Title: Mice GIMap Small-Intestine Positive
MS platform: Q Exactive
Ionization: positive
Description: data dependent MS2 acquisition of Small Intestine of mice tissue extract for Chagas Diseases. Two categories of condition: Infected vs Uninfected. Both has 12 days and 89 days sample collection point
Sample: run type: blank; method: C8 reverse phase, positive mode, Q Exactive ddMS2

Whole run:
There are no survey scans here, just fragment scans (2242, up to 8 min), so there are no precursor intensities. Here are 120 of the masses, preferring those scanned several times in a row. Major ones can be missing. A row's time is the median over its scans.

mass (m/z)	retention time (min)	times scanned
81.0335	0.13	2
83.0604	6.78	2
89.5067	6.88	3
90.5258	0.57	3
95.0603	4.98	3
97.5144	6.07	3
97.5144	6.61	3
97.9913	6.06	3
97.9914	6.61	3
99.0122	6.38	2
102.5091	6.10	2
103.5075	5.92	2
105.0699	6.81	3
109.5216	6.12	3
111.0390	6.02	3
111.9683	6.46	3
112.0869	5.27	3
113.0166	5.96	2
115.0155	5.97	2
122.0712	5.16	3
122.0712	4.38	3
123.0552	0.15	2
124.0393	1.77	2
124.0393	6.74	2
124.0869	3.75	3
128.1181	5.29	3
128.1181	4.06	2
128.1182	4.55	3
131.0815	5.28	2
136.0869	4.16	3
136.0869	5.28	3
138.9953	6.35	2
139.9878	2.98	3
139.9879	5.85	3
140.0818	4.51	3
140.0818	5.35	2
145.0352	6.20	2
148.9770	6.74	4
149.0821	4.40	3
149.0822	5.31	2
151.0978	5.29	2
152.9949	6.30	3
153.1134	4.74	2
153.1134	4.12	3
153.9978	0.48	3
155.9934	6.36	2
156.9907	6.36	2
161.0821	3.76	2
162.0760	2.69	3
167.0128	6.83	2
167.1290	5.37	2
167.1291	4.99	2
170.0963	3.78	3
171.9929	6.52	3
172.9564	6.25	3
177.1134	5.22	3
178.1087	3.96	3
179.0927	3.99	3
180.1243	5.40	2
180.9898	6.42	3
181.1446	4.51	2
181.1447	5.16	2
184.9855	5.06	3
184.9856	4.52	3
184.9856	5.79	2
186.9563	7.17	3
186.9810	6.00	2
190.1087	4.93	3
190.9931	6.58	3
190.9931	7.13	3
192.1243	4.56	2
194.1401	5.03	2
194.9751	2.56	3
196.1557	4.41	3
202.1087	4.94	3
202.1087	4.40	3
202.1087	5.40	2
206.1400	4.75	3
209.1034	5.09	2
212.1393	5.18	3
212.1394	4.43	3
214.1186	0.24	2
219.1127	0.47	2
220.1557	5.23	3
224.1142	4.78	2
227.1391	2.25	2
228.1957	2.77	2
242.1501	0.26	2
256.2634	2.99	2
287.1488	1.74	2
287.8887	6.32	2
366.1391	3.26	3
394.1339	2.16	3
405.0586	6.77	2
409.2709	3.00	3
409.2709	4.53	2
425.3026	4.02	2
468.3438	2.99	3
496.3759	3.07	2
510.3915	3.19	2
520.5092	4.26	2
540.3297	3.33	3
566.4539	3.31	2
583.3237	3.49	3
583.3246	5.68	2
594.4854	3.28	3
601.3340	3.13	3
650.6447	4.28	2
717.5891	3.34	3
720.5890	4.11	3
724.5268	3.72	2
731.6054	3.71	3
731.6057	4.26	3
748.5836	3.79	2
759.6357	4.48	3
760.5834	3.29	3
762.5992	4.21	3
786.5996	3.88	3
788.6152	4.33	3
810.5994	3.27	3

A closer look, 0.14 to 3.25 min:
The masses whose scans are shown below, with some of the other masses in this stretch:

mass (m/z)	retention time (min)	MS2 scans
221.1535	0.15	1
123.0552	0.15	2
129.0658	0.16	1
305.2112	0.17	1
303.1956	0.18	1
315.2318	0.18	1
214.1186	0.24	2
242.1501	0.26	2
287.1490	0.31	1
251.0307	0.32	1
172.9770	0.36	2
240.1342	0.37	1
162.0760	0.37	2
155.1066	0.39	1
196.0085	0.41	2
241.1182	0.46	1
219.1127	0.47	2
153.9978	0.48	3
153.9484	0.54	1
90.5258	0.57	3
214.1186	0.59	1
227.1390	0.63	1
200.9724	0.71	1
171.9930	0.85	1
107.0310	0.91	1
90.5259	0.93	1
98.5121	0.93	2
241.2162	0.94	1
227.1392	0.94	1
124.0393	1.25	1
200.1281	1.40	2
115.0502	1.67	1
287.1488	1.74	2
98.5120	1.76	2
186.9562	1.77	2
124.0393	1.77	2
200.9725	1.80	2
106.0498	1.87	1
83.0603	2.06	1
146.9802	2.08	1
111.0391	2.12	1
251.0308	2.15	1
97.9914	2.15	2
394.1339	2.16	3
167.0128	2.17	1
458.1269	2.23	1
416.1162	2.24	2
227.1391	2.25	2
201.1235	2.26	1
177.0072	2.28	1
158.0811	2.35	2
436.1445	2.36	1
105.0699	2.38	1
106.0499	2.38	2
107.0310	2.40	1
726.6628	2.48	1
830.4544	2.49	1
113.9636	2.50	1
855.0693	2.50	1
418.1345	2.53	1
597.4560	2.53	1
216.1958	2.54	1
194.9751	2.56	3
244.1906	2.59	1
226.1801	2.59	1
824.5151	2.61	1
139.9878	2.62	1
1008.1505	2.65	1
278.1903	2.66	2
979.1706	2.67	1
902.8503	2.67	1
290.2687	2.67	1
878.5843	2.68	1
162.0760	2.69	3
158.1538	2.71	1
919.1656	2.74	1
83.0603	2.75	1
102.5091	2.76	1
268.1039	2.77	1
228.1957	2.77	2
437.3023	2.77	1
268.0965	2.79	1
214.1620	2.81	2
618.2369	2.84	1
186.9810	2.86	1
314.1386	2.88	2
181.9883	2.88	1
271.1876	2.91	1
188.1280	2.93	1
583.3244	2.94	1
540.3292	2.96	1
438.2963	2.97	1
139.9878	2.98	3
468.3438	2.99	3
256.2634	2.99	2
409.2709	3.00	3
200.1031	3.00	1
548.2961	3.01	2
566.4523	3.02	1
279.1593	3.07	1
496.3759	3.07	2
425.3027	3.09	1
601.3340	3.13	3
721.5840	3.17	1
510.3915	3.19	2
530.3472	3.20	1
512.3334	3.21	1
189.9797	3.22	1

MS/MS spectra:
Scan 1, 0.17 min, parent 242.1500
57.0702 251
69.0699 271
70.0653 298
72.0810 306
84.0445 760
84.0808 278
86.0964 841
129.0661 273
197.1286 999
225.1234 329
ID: Tentatively CC(C)CC1NC(=O)C(CCC(N)=O)NC1=O or a related isomer (C11H19N3O3, [M+H]+).
Structure candidates for C11H19N3O3 [M+H]+, most likely first: CC(C)CC1NC(=O)C(CCC(N)=O)NC1=O: 0.29; 3-(5-butan-2-yl-3,6-dioxopiperazin-2-yl)propanamide, CCC(C)C1NC(=O)C(CCC(N)=O)NC1=O (in silico): 0.03; none of these: 0.68
Annotated peaks: 225.1234 C11H17N2O3+ (NH3 lost); 197.1286 C10H17N2O2+ (CH3NO lost); 129.0661 C5H9N2O2+; 86.0964 C5H12N+; 84.0808 C5H10N+; 84.0445 C4H6NO+; 72.0810 C4H10N+; 70.0653 C4H8N+; 69.0699 C5H9+; 57.0702 C4H9+

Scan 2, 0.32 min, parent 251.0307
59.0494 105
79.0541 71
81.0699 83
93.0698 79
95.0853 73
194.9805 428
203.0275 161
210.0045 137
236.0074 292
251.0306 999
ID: Ion C11H11N2OS2+; neutral C11H10N2OS2, RDBE 8; structure open.
Annotated peaks: 251.0306 C11H11N2OS2+ (precursor); 236.0074 C10H8N2OS2+•; 210.0045 C9H8NOS2+ (C2H3N lost); 203.0275 C10H7N2OS+ (CH4S lost); 194.9805 C8H5NOS2+•; 93.0698 C7H9+; 79.0541 C6H7+; 59.0494 C3H7O+

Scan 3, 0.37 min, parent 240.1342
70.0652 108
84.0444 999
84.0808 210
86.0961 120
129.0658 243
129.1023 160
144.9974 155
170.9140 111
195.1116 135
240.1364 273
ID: Ion formula probably C11H18N3O3+.
Annotated peaks: 240.1364 C11H18N3O3+ (precursor); 129.1023 C6H13N2O+; 129.0658 C5H9N2O2+; 86.0961 C5H12N+; 84.0808 C5H10N+; 84.0444 C4H6NO+; 70.0652 C4H8N+

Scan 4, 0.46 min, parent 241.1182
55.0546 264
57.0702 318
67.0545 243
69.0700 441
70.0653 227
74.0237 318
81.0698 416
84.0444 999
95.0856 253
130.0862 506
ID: The ion is C11H17N2O4+.
Annotated peaks: 130.0862 C6H12NO2+; 95.0856 C7H11+; 84.0444 C4H6NO+; 81.0698 C6H9+; 74.0237 C2H4NO2+; 70.0653 C4H8N+; 69.0700 C5H9+; 67.0545 C5H7+; 57.0702 C4H9+; 55.0546 C4H7+

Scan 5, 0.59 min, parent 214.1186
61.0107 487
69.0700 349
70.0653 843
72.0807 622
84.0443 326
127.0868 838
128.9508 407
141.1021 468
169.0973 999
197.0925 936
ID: The ion is C9H16N3O3+.
Annotated peaks: 197.0925 C9H13N2O3+ (NH3 lost); 169.0973 C8H13N2O2+ (CH3NO lost); 141.1021 C7H13N2O+ (C2H3NO2 lost); 127.0868 C6H11N2O+ (C3H5NO2 lost); 84.0443 C4H6NO+; 72.0807 C4H10N+; 70.0653 C4H8N+; 69.0700 C5H9+

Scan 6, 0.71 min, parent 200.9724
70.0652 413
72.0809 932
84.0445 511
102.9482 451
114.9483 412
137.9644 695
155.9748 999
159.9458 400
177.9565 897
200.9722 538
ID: Reads as inorganic or metal-containing ion. A better scan would help confirm this.

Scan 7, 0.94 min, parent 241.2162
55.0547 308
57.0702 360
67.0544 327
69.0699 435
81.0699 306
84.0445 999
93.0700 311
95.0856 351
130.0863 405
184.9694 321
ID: Fragments with one fitting formula: 95.0856 C7H11+, 81.0699 C6H9+, 69.0699 C5H9+, 67.0544 C5H7+, 57.0702 C4H9+, 55.0547 C4H7+. No confident formula. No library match.

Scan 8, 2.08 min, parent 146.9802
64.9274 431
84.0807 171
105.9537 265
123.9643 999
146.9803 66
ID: Reads as inorganic or metal-containing ion. A better scan would help confirm this.

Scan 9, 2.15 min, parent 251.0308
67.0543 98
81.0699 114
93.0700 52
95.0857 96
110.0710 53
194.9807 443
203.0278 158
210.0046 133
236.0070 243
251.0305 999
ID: Precursor loses CH4S to 203.0278. Candidate ion formulas, none certain: C11H11N2OS2+ 0.83. The first would be C11H10N2OS2 as [M+H]+. Assuming C11H11N2OS2+: fragment formulas: 210.0046 C9H8NOS2+, 203.0278 C10H7N2OS+, 93.0700 C7H9+, 67.0543 C5H7+. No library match.

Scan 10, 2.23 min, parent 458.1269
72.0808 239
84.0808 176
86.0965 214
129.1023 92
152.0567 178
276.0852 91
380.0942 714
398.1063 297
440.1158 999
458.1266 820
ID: Likely formula C17H25NO12 ([M+Na]+, ion C17H25NNaO12+).
Structure candidates for C17H25NO12 [M+Na]+, most likely first: CC(=O)NC1C(OC(C)=O)CC(O)(C(=O)O)OC1C(O)C(COC(C)=O)OC(C)=O: 0.11; CC(=O)NC1C(OC(C)=O)CC(O)(C(=O)O)OC1C(OC(C)=O)C(O)COC(C)=O: 0.07; CC(=O)NC1C(O)CC(O)(C(=O)O)OC1C(OC(C)=O)C(COC(C)=O)OC(C)=O: 0.06; none of these: 0.76
Annotated peaks: 458.1266 C17H25NNaO12+ (precursor); 440.1158 C17H23NNaO11+ (H2O lost); 398.1063 C15H21NNaO10+ (C2H4O2 lost); 380.0942 C15H19NNaO9+ (C2H6O3 lost); 276.0852 C12H15NNaO5+; 86.0965 C5H12N+; 84.0808 C5H10N+; 72.0808 C4H10N+

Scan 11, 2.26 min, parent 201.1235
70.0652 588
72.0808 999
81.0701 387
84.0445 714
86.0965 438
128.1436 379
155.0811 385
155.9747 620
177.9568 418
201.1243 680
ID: The ion is C9H17N2O3+.
Annotated peaks: 201.1243 C9H17N2O3+ (precursor); 155.0811 C7H11N2O2+ (C2H6O lost); 86.0965 C5H12N+; 84.0445 C4H6NO+; 81.0701 C6H9+; 72.0808 C4H10N+; 70.0652 C4H8N+

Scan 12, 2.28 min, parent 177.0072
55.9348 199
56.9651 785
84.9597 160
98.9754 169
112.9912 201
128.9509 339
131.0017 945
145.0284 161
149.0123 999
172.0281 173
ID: Probably not a sample metabolite as such: calcium adduct ion, CaC4H9O5+.

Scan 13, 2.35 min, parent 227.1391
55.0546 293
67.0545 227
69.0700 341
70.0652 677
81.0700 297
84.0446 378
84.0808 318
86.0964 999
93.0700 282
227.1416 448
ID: Likely formula C11H18N2O3 ([M+H]+, ion C11H19N2O3+).
Structure candidates for C11H18N2O3 [M+H]+, most likely first: Amobarbital, CCC1(CCC(C)C)C(=O)N=C(O)NC1=O: 0.19; CC(C)CC1NC(=O)C2C(O)CCN2C1=O: 0.05; Staphyloamide A, CCC(C)C1NC(=O)C2(O)CCCN2C1=O: 0.04; pentobarbital, CCCC(C)C1(CC)C(=O)NC(=O)NC1=O: 0.03; cyclo(2-Hydroxy-Pro-Leu), CC(C)CC1NC(=O)C2(O)CCCN2C1=O: 0.03; none of these: 0.66
Annotated peaks: 227.1416 C11H19N2O3+ (precursor); 93.0700 C7H9+; 86.0964 C5H12N+; 84.0808 C5H10N+; 84.0446 C4H6NO+; 81.0700 C6H9+; 70.0652 C4H8N+; 69.0700 C5H9+; 67.0545 C5H7+; 55.0546 C4H7+

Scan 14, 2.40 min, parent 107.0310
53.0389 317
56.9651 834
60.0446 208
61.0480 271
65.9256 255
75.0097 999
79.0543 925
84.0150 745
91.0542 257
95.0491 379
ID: No confident formula. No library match.

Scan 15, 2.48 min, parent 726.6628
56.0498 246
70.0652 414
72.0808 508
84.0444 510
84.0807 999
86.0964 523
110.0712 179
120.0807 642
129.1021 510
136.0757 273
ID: Fragments with one fitting formula: 136.0757 C8H10NO+, 129.1021 C6H13N2O+, 120.0807 C8H10N+, 110.0712 C5H8N3+, 86.0964 C5H12N+, 84.0807 C5H10N+, 84.0444 C4H6NO+, 72.0808 C4H10N+, 70.0652 C4H8N+, 56.0498 C3H6N+. Often a marker: 136.0757 (tyrosine immonium), 120.0807 (phenylalanine immonium), 110.0712 (histidine immonium); isomers are possible. No confident formula. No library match.

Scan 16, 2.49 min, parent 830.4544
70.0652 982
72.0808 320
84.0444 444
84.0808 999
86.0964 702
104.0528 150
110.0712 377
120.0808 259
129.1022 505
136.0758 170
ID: Fragments with one fitting formula: 136.0758 C8H10NO+, 129.1022 C6H13N2O+, 120.0808 C8H10N+, 110.0712 C5H8N3+, 86.0964 C5H12N+, 84.0808 C5H10N+, 84.0444 C4H6NO+, 72.0808 C4H10N+, 70.0652 C4H8N+. Often a marker: 136.0758 (tyrosine immonium), 120.0808 (phenylalanine immonium), 110.0712 (histidine immonium); isomers are possible. No confident formula. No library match.

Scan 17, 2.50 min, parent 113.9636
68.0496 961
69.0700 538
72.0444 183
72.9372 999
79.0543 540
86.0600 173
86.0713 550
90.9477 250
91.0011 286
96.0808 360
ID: Probably not a sample metabolite as such: iron adduct ion, FeC2H4NO+.

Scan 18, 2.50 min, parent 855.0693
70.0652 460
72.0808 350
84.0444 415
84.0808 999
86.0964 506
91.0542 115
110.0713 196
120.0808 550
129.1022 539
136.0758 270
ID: Fragments with one fitting formula: 136.0758 C8H10NO+, 129.1022 C6H13N2O+, 120.0808 C8H10N+, 110.0713 C5H8N3+, 91.0542 C7H7+, 86.0964 C5H12N+, 84.0808 C5H10N+, 84.0444 C4H6NO+, 72.0808 C4H10N+, 70.0652 C4H8N+. Often a marker: 136.0758 (tyrosine immonium), 120.0808 (phenylalanine immonium), 110.0713 (histidine immonium); isomers are possible. No confident formula. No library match.

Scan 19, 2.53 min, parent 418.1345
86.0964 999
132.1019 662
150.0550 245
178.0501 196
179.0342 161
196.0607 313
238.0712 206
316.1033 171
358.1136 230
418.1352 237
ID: The ion is C17H24NO11+.
Annotated peaks: 418.1352 C17H24NO11+ (precursor); 358.1136 C15H20NO9+ (C2H4O2 lost); 316.1033 C13H18NO8+; 238.0712 C11H12NO5+; 196.0607 C9H10NO4+; 179.0342 C9H7O4+; 178.0501 C9H8NO3+; 150.0550 C8H8NO2+; 132.1019 C6H14NO2+; 86.0964 C5H12N+

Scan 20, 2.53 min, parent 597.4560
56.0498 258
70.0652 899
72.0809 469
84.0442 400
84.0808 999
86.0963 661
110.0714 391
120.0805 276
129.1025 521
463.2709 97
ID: Fragments with one fitting formula: 129.1025 C6H13N2O+, 120.0805 C8H10N+, 110.0714 C5H8N3+, 86.0963 C5H12N+, 84.0808 C5H10N+, 84.0442 C4H6NO+, 72.0809 C4H10N+, 70.0652 C4H8N+, 56.0498 C3H6N+. Often a marker: 120.0805 (phenylalanine immonium), 110.0714 (histidine immonium), 86.0963 (leucine or isoleucine immonium); isomers are possible. No confident formula. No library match.

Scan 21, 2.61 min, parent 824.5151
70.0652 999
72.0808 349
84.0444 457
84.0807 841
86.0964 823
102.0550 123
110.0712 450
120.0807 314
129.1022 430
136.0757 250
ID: Fragments with one fitting formula: 136.0757 C8H10NO+, 129.1022 C6H13N2O+, 120.0807 C8H10N+, 110.0712 C5H8N3+, 102.0550 C4H8NO2+, 86.0964 C5H12N+, 84.0807 C5H10N+, 84.0444 C4H6NO+, 72.0808 C4H10N+, 70.0652 C4H8N+. Often a marker: 136.0757 (tyrosine immonium), 120.0807 (phenylalanine immonium), 110.0712 (histidine immonium); isomers are possible. No confident formula. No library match.

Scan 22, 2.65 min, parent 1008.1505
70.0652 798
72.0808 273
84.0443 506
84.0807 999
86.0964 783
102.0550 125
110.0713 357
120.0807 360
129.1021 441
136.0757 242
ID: Fragments with one fitting formula: 136.0757 C8H10NO+, 129.1021 C6H13N2O+, 120.0807 C8H10N+, 110.0713 C5H8N3+, 102.0550 C4H8NO2+, 86.0964 C5H12N+, 84.0807 C5H10N+, 84.0443 C4H6NO+, 72.0808 C4H10N+, 70.0652 C4H8N+. Often a marker: 136.0757 (tyrosine immonium), 120.0807 (phenylalanine immonium), 110.0713 (histidine immonium); isomers are possible. No confident formula. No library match.

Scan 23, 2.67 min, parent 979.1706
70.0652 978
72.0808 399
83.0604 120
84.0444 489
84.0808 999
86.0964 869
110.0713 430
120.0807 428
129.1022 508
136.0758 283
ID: Fragments with one fitting formula: 136.0758 C8H10NO+, 129.1022 C6H13N2O+, 120.0807 C8H10N+, 110.0713 C5H8N3+, 86.0964 C5H12N+, 84.0808 C5H10N+, 84.0444 C4H6NO+, 83.0604 C4H7N2+, 72.0808 C4H10N+, 70.0652 C4H8N+. Often a marker: 136.0758 (tyrosine immonium), 120.0807 (phenylalanine immonium), 110.0713 (histidine immonium); isomers are possible. No confident formula. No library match.

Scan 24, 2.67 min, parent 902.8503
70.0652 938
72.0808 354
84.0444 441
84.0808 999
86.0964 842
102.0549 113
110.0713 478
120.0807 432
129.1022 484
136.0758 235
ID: Fragments with one fitting formula: 136.0758 C8H10NO+, 129.1022 C6H13N2O+, 120.0807 C8H10N+, 110.0713 C5H8N3+, 102.0549 C4H8NO2+, 86.0964 C5H12N+, 84.0808 C5H10N+, 84.0444 C4H6NO+, 72.0808 C4H10N+, 70.0652 C4H8N+. Often a marker: 136.0758 (tyrosine immonium), 120.0807 (phenylalanine immonium), 110.0713 (histidine immonium); isomers are possible. No confident formula. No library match.

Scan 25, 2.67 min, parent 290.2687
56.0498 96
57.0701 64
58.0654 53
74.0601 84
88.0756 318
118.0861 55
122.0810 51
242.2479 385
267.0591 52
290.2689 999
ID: The ion is C16H36NO3+.
Annotated peaks: 290.2689 C16H36NO3+ (precursor); 242.2479 C15H32NO+ (CH4O2 lost); 122.0810 C4H12NO3+; 118.0861 C5H12NO2+; 88.0756 C4H10NO+; 74.0601 C3H8NO+; 58.0654 C3H8N+; 57.0701 C4H9+; 56.0498 C3H6N+

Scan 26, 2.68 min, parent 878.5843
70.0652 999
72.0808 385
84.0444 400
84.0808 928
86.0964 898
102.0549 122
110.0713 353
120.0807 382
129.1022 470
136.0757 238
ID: Fragments with one fitting formula: 136.0757 C8H10NO+, 129.1022 C6H13N2O+, 120.0807 C8H10N+, 110.0713 C5H8N3+, 102.0549 C4H8NO2+, 86.0964 C5H12N+, 84.0808 C5H10N+, 84.0444 C4H6NO+, 72.0808 C4H10N+, 70.0652 C4H8N+. Often a marker: 136.0757 (tyrosine immonium), 120.0807 (phenylalanine immonium), 110.0713 (histidine immonium); isomers are possible. No confident formula. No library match.

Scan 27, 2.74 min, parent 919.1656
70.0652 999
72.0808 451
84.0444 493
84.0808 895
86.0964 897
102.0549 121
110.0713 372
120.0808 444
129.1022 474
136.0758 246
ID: Fragments with one fitting formula: 136.0758 C8H10NO+, 129.1022 C6H13N2O+, 120.0808 C8H10N+, 110.0713 C5H8N3+, 102.0549 C4H8NO2+, 86.0964 C5H12N+, 84.0808 C5H10N+, 84.0444 C4H6NO+, 72.0808 C4H10N+, 70.0652 C4H8N+. Often a marker: 136.0758 (tyrosine immonium), 120.0808 (phenylalanine immonium), 110.0713 (histidine immonium); isomers are possible. No confident formula. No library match.

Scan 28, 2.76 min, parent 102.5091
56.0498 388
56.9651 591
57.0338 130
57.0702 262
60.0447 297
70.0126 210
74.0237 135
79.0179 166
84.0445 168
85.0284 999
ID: No confident formula. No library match.

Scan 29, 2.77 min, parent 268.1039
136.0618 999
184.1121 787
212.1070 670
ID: Precursor loses C5H8O4 to 136.0618. Fragments with one fitting formula: 136.0618 C5H6N5+. Often a marker: 136.0618 (protonated adenine); isomers are possible. No confident formula. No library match.

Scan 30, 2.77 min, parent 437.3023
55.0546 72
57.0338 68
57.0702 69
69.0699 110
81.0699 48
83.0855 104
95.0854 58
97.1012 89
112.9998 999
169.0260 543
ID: Likely formula C22H45O6P ([M+H]+, ion C22H46O6P+).
Structure candidates for C22H45O6P [M+H]+, most likely first: CCCCCCCCC=CCCCCCCCCOCC(O)COP(=O)(O)OC (in silico): 0.18; none of these: 0.82
Annotated peaks: 169.0260 C4H10O5P+; 112.9998 CH6O4P+; 97.1012 C7H13+; 95.0854 C7H11+; 83.0855 C6H11+; 81.0699 C6H9+; 69.0699 C5H9+; 57.0702 C4H9+; 57.0338 C3H5O+; 55.0546 C4H7+

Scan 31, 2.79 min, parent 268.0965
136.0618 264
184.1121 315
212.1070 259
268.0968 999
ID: The ion is C16H14NO3+. Likely class: Coumarins and derivatives. Possibly formed in the source.
Annotated peaks: 268.0968 C16H14NO3+ (precursor); 212.1070 C14H14NO+ (C2O2 lost); 184.1121 C13H14N+ (C3O3 lost)

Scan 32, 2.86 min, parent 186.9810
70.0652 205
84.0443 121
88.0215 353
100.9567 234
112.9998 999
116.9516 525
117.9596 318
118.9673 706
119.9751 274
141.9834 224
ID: Reads as inorganic or metal-containing ion.

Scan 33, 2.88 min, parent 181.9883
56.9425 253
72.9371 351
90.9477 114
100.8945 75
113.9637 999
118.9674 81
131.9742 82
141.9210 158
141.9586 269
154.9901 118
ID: Reads as inorganic or metal-containing ion.

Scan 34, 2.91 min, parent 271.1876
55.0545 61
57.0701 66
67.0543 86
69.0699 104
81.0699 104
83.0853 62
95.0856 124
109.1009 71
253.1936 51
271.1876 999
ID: Fragments with one fitting formula: 69.0699 C5H9+, 67.0543 C5H7+, 57.0701 C4H9+, 55.0545 C4H7+. No confident formula. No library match.

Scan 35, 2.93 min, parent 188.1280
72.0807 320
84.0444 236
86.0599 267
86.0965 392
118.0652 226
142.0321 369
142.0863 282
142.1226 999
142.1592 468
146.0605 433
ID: Likely formula C9H17NO3 ([M+H]+, ion C9H18NO3+).
Annotated peaks: 142.1226 C8H16NO+ (CH2O2 lost); 142.0863 C7H12NO2+ (C2H6O lost); 118.0652 C8H8N+; 86.0965 C5H12N+; 86.0599 C4H8NO+; 84.0444 C4H6NO+; 72.0807 C4H10N+

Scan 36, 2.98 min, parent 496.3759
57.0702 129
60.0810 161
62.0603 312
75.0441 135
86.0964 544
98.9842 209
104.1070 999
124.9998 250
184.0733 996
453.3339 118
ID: A weak lead: LPC O-17:0, C25H54NO6P, [M+H]+.
Annotated peaks: 453.3339 C23H50O6P+ (C2H5N lost); 184.0733 C5H15NO4P+; 124.9998 C2H6O4P+; 104.1070 C5H14NO+; 98.9842 H4O4P+; 86.0964 C5H12N+; 75.0441 C3H7O2+; 62.0603 C2H8NO+; 60.0810 C3H10N+; 57.0702 C4H9+

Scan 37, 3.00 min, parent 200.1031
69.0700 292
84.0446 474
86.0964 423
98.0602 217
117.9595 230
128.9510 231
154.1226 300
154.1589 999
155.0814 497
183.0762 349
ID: Ion formula probably C8H14N3O3+. The call may need more than this one scan.
Structure candidates for C8H13N3O3 [M+H]+, most likely first: 3-[(2S,5S)-5-methyl-3,6-dioxopiperazin-2-yl]propanamide, CC1NC(=O)C(CCC(N)=O)NC1=O: 0.19; none of these: 0.81
Annotated peaks: 183.0762 C8H11N2O3+ (NH3 lost); 155.0814 C7H11N2O2+ (CH3NO lost); 98.0602 C5H8NO+; 86.0964 C5H12N+; 84.0446 C4H6NO+; 69.0700 C5H9+

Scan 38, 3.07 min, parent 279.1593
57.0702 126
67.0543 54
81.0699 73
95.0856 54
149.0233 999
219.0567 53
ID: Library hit: Dibutyl phthalate; C16H22O4; [M+H]+; c1ccc(C(=O)OCCCC)c(C(=O)OCCCC)c1. Stereochemistry is not determined.
Annotated peaks: 149.0233 C8H5O3+; 95.0856 C7H11+; 81.0699 C6H9+; 67.0543 C5H7+; 57.0702 C4H9+

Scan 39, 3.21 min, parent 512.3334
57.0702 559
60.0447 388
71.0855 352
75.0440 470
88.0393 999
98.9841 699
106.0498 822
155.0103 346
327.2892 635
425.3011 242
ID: Likely the lipid LPS O-18:0 (C24H50NO8P, [M+H]+).
Annotated peaks: 425.3011 C21H46O6P+ (C3H5NO2 lost); 327.2892 C20H39O3+; 155.0103 C3H8O5P+; 106.0498 C3H8NO3+; 98.9841 H4O4P+; 88.0393 C3H6NO2+; 75.0440 C3H7O2+; 71.0855 C5H11+; 60.0447 C2H6NO+; 57.0702 C4H9+

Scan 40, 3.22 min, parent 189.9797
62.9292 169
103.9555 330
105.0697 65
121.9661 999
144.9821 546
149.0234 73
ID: Reads as inorganic or metal-containing ion.

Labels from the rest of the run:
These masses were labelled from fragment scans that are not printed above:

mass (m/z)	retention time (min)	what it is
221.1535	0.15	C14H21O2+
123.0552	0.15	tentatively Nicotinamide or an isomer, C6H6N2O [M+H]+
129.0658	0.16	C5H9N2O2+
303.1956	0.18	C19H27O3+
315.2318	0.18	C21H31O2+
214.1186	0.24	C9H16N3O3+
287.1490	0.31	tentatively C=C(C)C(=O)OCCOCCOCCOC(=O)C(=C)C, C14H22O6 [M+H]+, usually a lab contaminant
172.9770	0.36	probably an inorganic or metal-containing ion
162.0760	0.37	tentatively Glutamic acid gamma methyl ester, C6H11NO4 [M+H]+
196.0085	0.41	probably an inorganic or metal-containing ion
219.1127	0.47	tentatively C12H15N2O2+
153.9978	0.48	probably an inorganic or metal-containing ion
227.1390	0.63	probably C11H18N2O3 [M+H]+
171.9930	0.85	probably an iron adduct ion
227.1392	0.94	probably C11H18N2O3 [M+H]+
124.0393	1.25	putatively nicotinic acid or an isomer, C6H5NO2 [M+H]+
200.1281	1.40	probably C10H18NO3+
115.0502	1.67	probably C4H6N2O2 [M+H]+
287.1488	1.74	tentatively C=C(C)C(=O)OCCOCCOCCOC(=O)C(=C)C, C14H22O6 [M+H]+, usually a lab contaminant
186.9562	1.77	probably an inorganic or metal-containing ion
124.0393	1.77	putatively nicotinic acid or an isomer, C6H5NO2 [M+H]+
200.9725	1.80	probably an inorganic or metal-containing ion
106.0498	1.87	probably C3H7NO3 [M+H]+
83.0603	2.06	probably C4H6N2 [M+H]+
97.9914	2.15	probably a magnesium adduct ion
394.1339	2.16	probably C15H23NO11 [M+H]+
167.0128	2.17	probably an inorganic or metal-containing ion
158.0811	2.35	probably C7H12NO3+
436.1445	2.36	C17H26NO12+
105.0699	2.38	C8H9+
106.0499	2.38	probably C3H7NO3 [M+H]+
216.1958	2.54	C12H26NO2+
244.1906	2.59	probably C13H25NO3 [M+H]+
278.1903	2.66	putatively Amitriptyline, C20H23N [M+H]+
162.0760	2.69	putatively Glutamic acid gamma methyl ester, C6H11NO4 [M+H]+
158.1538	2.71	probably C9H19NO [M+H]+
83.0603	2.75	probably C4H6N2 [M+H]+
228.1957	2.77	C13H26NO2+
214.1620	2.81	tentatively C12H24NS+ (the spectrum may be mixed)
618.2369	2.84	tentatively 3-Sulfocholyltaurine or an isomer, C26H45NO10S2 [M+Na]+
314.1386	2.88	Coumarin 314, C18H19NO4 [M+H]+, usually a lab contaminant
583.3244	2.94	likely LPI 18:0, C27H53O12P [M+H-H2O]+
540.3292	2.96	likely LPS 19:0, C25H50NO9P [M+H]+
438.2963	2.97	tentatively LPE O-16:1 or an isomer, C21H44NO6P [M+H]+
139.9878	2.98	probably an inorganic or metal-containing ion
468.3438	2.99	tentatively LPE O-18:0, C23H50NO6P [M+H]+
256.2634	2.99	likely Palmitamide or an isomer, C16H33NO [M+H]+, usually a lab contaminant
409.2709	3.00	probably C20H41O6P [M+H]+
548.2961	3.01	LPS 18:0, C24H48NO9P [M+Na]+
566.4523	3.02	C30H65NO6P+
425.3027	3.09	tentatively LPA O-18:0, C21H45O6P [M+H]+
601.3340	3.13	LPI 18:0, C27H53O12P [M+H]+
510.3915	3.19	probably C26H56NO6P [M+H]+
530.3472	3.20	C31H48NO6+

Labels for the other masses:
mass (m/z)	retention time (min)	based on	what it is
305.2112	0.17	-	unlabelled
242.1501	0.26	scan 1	tentatively CC(C)CC1NC(=O)C(CCC(N)=O)NC1=O or an isomer, C11H19N3O3 [M+H]+
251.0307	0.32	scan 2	C11H11N2OS2+
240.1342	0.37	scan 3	tentatively C11H18N3O3+
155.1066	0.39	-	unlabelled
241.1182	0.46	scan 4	C11H17N2O4+
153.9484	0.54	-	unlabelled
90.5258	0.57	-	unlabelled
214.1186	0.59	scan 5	C9H16N3O3+
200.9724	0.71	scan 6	probably an inorganic or metal-containing ion
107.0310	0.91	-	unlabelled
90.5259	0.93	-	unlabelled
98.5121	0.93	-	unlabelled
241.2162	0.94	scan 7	unlabelled
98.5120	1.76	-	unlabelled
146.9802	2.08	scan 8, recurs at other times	probably an inorganic or metal-containing ion (perhaps background, or a peak's tail)
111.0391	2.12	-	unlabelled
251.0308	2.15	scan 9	unlabelled
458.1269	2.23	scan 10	probably C17H25NO12 [M+Na]+
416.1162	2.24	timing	probably [M+Na]+ of the molecule that gives 394.1339 (C15H23NO11)
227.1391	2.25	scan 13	probably C11H18N2O3 [M+H]+
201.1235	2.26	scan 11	C9H17N2O3+
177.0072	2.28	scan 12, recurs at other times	probably a calcium adduct ion (perhaps background, or a peak's tail)
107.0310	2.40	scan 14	unlabelled
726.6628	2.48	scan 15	unlabelled
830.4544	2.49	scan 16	unlabelled
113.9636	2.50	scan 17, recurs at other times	probably an iron adduct ion (perhaps background, or a peak's tail)
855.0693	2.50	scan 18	unlabelled
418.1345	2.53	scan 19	C17H24NO11+
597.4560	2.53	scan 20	unlabelled
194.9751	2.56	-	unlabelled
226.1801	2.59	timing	probably [M+H-H2O]+ of the molecule that gives 244.1906 (C13H25NO3)
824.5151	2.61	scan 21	unlabelled
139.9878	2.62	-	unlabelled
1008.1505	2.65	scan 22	unlabelled
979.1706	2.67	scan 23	unlabelled
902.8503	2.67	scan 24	unlabelled
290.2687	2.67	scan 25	C16H36NO3+
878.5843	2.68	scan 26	unlabelled
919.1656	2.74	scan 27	unlabelled
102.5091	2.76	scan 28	unlabelled
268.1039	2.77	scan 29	unlabelled
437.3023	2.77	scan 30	probably C22H45O6P [M+H]+
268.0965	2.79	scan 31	C16H14NO3+
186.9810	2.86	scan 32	probably an inorganic or metal-containing ion
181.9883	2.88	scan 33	probably an inorganic or metal-containing ion
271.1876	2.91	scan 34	unlabelled
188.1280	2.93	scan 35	probably C9H17NO3 [M+H]+
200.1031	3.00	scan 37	tentatively C8H14N3O3+
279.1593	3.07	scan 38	putatively Dibutyl phthalate or an isomer, C16H22O4 [M+H]+, usually a lab contaminant
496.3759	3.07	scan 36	tentatively LPC O-17:0, C25H54NO6P [M+H]+
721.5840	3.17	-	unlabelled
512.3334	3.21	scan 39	likely LPS O-18:0, C24H50NO8P [M+H]+
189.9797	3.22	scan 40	probably an inorganic or metal-containing ion

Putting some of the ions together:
- At 2.16 min, 2 masses probably come from one molecule, C15H23NO11: 394.1339 [M+H]+ and 416.1162 [M+Na]+.
- At 2.59 min, 2 masses probably come from one molecule, C13H25NO3: 244.1906 [M+H]+ and 226.1801 [M+H-H2O]+.